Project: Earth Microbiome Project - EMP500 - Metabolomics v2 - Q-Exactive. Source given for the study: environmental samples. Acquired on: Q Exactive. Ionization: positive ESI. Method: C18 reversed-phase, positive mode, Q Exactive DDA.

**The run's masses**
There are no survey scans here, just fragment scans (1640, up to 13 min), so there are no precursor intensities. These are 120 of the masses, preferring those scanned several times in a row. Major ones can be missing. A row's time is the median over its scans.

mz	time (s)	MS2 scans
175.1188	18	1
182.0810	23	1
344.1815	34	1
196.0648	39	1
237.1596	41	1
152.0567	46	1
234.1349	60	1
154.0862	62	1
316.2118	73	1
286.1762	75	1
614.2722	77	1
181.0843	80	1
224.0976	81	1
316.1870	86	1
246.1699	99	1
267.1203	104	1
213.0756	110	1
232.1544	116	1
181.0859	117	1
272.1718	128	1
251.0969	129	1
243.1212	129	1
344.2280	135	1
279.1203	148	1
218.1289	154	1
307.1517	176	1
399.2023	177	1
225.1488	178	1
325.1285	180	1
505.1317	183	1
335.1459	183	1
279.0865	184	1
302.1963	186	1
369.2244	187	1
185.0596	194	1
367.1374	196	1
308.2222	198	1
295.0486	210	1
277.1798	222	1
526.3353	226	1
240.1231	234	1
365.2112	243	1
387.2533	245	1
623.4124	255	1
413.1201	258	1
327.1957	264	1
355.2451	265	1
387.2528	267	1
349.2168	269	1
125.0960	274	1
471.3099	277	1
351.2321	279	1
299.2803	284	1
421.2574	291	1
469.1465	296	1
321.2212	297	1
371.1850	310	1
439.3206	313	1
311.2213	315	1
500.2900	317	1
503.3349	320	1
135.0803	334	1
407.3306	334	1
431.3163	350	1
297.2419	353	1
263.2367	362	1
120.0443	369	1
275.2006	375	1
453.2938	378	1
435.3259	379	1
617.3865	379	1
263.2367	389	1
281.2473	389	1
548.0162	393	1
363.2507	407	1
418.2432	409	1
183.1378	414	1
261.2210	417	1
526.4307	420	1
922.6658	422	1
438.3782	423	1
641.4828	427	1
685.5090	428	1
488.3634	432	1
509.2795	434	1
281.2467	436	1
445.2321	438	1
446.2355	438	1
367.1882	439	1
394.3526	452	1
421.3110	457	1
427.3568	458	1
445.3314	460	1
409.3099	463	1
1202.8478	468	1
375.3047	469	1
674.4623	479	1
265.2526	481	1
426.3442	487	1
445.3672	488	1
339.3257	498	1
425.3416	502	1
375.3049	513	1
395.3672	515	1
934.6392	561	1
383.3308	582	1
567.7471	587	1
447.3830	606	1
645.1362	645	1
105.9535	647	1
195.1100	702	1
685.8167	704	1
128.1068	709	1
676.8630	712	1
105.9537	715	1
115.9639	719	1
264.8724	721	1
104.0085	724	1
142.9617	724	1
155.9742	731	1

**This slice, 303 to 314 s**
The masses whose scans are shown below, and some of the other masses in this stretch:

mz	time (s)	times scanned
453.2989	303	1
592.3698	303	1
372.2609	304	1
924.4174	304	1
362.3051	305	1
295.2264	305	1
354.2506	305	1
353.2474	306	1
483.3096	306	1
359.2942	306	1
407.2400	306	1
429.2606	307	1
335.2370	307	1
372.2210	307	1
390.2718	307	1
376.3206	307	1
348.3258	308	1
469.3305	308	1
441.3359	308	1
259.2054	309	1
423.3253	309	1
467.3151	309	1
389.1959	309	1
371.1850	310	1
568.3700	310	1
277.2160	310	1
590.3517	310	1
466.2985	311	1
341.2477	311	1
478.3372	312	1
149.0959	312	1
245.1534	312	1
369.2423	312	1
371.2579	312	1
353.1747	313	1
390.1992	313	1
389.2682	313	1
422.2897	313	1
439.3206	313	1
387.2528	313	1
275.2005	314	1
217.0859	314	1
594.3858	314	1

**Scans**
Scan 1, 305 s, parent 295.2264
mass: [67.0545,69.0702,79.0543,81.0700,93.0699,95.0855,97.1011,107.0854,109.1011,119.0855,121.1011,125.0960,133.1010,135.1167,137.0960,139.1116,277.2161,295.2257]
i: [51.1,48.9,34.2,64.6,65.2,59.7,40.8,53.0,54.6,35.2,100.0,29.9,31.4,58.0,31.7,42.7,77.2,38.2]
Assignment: Ion formula C18H31O3+; adduct and structure open. Confidence 1.00.

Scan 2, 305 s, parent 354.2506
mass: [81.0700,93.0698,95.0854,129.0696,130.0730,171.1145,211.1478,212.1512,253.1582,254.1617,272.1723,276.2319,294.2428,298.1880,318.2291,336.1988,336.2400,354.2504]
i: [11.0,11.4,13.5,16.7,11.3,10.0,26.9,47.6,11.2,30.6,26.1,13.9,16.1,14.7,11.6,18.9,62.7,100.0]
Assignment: Neutral losses: H2O to 336.2400, 2 H2O to 318.2291, C4H8 to 298.1880. Ion formula C24H33O2+; adduct and structure open. The selected precursor is its M+1 isotope peak.

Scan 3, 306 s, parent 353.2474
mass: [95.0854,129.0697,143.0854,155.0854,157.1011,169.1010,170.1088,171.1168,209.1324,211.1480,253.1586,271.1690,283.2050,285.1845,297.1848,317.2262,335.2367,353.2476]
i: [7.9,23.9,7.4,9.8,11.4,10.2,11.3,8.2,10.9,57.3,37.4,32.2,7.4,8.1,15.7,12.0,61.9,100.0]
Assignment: Ion formula C24H33O2+; adduct and structure open. Confidence 0.94. Likely class: Steroids and steroid derivatives.

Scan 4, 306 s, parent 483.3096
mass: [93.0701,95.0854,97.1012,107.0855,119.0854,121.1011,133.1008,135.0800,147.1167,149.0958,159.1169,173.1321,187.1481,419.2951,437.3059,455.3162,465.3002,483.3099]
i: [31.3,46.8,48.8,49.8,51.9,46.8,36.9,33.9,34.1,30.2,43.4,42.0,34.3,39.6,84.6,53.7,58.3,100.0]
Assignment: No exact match. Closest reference: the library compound, CC1(C(=O)O)CCC2(C)CCC3(C)C(=C2C1)CC(=O)C1C2(C)CCC(=O)C(C)(C)C2CCC13C ([M+H]+ 469.3312), shifted by +13.9793 (+O -H2). Formula C30H42O5, [M+H]+. The formula is firmer than the structure.

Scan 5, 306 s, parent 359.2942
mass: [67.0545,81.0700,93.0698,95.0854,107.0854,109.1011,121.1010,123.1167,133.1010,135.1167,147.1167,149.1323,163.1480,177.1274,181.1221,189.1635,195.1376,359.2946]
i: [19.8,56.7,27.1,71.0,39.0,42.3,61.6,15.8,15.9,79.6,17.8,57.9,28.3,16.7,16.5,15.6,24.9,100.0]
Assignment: Ion formula C24H39O2+; adduct and structure open. Confidence 1.00. Likely class: Steroids and steroid derivatives.

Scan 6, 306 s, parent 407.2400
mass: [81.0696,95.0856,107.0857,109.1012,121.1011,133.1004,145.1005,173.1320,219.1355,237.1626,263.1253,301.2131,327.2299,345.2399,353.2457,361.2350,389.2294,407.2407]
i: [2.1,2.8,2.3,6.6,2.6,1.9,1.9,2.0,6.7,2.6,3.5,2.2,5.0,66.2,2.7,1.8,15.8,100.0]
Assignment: Neutral losses: H2O to 389.2294. Tentative composition C21H36NaO6+. Confidence 0.87.

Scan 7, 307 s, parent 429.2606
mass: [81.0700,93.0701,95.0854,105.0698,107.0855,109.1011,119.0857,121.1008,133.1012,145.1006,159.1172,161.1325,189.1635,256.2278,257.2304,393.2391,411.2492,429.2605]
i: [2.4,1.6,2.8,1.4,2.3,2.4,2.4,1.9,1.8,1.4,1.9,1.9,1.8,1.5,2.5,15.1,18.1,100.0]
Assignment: Neutral losses: H2O to 411.2492, 2 H2O to 393.2391. Tentative composition C24H38NaO5+. Confidence 0.80.

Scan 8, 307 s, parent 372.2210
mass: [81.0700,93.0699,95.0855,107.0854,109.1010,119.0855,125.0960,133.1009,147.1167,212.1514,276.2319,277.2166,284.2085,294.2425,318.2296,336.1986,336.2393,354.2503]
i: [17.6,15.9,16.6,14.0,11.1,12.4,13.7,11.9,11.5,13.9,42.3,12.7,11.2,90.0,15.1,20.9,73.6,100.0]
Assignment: Neutral losses: 2 H2O to 336.1986. Ion formula C19H34NO4S+; adduct and structure open. Confidence 0.94.

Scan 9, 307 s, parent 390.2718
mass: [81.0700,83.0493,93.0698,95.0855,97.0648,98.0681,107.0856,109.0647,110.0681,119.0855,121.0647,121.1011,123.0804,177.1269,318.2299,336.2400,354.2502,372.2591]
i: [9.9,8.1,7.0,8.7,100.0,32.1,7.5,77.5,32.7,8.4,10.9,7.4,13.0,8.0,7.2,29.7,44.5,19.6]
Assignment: Neutral losses: 2 H2O to 354.2502, 3 H2O to 336.2400. C24H37O4+; most likely C24H36O4 as [M+H]+. No structure assigned. Confidence 0.78. Likely class: Steroids and steroid derivatives. The selected precursor is its M+1 isotope peak.

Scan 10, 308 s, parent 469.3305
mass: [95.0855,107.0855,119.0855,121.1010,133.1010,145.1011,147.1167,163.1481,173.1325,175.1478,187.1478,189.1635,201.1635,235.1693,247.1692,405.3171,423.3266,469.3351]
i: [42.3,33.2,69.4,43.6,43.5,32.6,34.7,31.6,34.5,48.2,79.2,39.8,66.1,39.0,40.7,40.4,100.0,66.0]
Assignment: Level 3: C30H44O4 | [M+H]+ | CC1(C(=O)O)CCC2(C)CCC3(C)C(=C2C1)CC(=O)C1C2(C)CCC(=O)C(C)(C)C2CCC13C or isomer

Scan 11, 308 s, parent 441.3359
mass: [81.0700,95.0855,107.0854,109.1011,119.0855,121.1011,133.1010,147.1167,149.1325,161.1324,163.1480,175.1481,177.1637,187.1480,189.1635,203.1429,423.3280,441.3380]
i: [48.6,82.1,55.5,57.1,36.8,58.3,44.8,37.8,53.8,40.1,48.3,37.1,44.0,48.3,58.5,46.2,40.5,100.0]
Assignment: Ion formula C29H45O3+; adduct and structure open. Confidence 1.00.

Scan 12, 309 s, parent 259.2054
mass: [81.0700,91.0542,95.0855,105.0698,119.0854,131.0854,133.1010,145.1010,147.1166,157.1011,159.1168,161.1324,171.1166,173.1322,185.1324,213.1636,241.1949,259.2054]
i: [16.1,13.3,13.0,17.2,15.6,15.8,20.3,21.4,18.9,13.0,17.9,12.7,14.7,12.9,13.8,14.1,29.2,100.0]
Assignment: Ion formula C18H27O+; adduct and structure open. Confidence 1.00.

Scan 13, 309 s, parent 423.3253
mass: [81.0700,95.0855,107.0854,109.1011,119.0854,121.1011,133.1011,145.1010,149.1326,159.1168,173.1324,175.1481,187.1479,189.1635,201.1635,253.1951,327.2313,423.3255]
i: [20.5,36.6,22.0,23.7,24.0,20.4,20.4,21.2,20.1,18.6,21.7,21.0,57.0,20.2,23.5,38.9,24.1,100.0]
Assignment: Ion formula C29H43O2+; adduct and structure open. Confidence 0.92.

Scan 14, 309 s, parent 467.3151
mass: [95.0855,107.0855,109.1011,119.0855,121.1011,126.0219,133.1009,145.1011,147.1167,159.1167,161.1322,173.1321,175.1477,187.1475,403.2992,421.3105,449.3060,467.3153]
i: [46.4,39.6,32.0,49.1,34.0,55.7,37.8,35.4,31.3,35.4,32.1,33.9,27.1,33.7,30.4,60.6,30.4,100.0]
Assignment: Ion formula C30H43O4+; adduct and structure open. Confidence 1.00. Likely class: Prenol lipids.

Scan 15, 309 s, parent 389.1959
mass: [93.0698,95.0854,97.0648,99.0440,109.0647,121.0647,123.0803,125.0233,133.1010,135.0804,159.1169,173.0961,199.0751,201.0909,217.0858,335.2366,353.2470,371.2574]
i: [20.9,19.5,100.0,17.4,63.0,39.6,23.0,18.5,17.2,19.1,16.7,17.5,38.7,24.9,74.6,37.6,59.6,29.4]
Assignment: C22H29O6+; most likely C22H28O6 as [M+H]+. No structure assigned. Confidence 0.71.

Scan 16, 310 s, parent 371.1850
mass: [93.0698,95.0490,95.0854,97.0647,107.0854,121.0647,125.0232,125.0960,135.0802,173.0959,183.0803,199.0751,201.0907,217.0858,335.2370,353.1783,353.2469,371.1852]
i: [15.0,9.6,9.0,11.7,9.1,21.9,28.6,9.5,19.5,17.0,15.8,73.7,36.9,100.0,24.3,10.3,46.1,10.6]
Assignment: Appears at about the same time as scan 15, and the two masses fit one molecule, C22H28O6, as [M+H]+ there and [M+H-H2O]+ here. The ion is then C22H27O5+.

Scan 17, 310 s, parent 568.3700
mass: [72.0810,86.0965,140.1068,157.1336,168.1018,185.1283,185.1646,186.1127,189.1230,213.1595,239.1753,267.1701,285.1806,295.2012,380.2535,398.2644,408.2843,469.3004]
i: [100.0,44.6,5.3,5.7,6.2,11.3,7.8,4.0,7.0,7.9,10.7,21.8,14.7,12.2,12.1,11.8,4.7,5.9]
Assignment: [M+H]+ of C28H49N5O7; a weak lead is CCCCC1CC(=O)NCC(=O)NC(C(C)C)C(=O)NC(CC(C)C)C(=O)NC(C)C(=O)NC(C(C)C)C(=O)O1 or something close to it. Confidence 0.51. Likely class: Peptidomimetics.

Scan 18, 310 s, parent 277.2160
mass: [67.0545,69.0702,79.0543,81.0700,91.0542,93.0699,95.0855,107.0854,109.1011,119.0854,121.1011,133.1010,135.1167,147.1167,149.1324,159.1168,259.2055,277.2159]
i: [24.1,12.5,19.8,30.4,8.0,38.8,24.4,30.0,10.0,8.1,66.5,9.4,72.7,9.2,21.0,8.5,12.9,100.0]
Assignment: Ion formula C18H29O2+; adduct and structure open. Confidence 1.00.

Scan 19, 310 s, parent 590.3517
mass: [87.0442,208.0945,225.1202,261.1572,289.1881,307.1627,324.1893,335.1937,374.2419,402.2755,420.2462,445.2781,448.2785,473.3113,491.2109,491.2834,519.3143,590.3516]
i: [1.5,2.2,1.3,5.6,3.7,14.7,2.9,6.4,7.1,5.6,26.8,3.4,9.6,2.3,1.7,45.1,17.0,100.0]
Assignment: Comes out with scan 17, and the two masses fit one molecule, C28H49N5O7, as [M+H]+ there and [M+Na]+ here. That would make the ion C28H49N5NaO7+.

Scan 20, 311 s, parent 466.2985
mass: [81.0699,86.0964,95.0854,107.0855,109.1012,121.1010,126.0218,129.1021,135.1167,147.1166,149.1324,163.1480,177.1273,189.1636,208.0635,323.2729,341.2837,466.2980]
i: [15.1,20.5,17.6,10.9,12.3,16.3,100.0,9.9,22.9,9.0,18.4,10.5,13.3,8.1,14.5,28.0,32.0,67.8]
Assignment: [M+H-H2O]+ of Taurolithocholic acid (C26H45NO5S); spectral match. CC(CCC(=O)NCCS(=O)(=O)O)C1CCC2C3CCC4CC(O)CCC4(C)C3CCC12C. Compound class: Lipids and lipid-like molecules / Steroids and steroid derivatives.

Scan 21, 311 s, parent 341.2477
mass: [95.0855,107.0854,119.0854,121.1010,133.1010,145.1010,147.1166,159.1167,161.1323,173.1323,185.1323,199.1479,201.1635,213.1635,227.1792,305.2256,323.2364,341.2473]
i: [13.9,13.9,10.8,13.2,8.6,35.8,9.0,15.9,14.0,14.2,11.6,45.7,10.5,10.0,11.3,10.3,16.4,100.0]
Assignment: Ion formula C23H33O2+; adduct and structure open. Confidence 1.00.

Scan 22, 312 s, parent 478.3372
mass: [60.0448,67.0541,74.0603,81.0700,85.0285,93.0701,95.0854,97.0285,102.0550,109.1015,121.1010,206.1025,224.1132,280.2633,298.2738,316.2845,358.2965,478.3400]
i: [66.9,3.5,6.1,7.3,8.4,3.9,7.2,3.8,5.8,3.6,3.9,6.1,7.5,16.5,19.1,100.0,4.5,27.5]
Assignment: Ion formula C24H48NO8+; adduct and structure open. Confidence 0.96. Likely class: Sphingolipids.

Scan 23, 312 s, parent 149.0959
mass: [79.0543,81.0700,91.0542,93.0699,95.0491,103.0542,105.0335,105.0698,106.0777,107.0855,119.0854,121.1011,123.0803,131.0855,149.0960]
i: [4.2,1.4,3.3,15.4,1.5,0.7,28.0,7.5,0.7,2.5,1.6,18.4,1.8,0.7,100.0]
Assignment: Ion formula C10H13O+; adduct and structure open. Confidence 1.00.

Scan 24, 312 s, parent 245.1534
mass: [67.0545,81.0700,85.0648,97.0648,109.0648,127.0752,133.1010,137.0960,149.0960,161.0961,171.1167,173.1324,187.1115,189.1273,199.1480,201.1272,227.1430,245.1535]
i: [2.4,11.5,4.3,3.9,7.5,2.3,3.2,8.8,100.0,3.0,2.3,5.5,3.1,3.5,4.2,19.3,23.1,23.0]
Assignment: Ion formula C16H21O2+; adduct and structure open. Confidence 1.00. Likely class: Benzopyrans.

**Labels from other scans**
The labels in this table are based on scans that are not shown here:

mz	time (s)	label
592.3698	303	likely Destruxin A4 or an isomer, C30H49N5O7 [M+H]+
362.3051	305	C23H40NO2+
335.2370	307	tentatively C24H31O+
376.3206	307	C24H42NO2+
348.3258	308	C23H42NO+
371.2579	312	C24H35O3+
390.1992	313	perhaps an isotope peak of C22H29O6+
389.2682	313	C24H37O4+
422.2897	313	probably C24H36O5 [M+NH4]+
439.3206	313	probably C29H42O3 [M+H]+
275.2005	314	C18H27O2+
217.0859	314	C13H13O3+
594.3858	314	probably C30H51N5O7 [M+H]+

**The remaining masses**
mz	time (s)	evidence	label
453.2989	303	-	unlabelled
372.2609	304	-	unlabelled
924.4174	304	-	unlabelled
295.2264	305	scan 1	C18H31O3+
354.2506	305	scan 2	perhaps an isotope peak of C24H33O2+
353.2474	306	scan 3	C24H33O2+
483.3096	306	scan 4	probably C30H42O5 [M+H]+
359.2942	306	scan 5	C24H39O2+
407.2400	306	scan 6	tentatively C21H36NaO6+
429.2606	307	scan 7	tentatively C24H38NaO5+
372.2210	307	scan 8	C19H34NO4S+
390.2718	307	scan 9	perhaps an isotope peak of C24H37O4+
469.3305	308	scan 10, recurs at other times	tentatively CC1(C(=O)O)CCC2(C)CCC3(C)C(=C2C1)CC(=O)C1C2(C)CCC(=O)C(C)(C)C2CCC13C or an isomer, C30H44O4 [M+H]+ (perhaps background, or a peak's tail)
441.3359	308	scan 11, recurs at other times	C29H45O3+ (perhaps background, or a peak's tail)
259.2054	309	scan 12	C18H27O+
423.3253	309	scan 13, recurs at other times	C29H43O2+ (perhaps background, or a peak's tail)
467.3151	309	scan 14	C30H43O4+
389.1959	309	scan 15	probably C22H28O6 [M+H]+
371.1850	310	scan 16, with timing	probably [M+H-H2O]+ of the molecule that gives 389.1959 (C22H28O6)
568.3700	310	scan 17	tentatively CCCCC1CC(=O)NCC(=O)NC(C(C)C)C(=O)NC(CC(C)C)C(=O)NC(C)C(=O)NC(C(C)C)C(=O)O1 or an isomer, C28H49N5O7 [M+H]+
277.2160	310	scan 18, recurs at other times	C18H29O2+ (perhaps background, or a peak's tail)
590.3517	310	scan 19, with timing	probably [M+Na]+ of the molecule that gives 568.3700 (C28H49N5O7)
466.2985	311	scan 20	putatively Taurolithocholic acid, C26H45NO5S [M+H-H2O]+
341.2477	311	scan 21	C23H33O2+
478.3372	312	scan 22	C24H48NO8+
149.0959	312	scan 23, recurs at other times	C10H13O+ (perhaps background, or a peak's tail)
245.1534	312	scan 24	C16H21O2+
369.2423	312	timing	probably [M+H-2H2O]+ of the molecule that gives 422.2897 (C24H36O5)
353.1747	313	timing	probably [M+H-2H2O]+ of the molecule that gives 389.1959 (C22H28O6)
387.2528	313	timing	probably [M+H-H2O]+ of the molecule that gives 422.2897 (C24H36O5)

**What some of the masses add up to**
- At 309 s, 3 masses probably come from one molecule, C22H28O6: 389.1959 [M+H]+, 371.1850 [M+H-H2O]+ and 353.1747 [M+H-2H2O]+.
- At 310 s, 2 masses probably come from one molecule, tentatively CCCCC1CC(=O)NCC(=O)NC(C(C)C)C(=O)NC(CC(C)C)C(=O)NC(C)C(=O)NC(C(C)C)C(=O)O1 or an isomer (C28H49N5O7): 568.3700 [M+H]+ and 590.3517 [M+Na]+.
- At 313 s, 3 masses probably come from one molecule, C24H36O5: 422.2897 [M+NH4]+, 387.2528 [M+H-H2O]+ and 369.2423 [M+H-2H2O]+.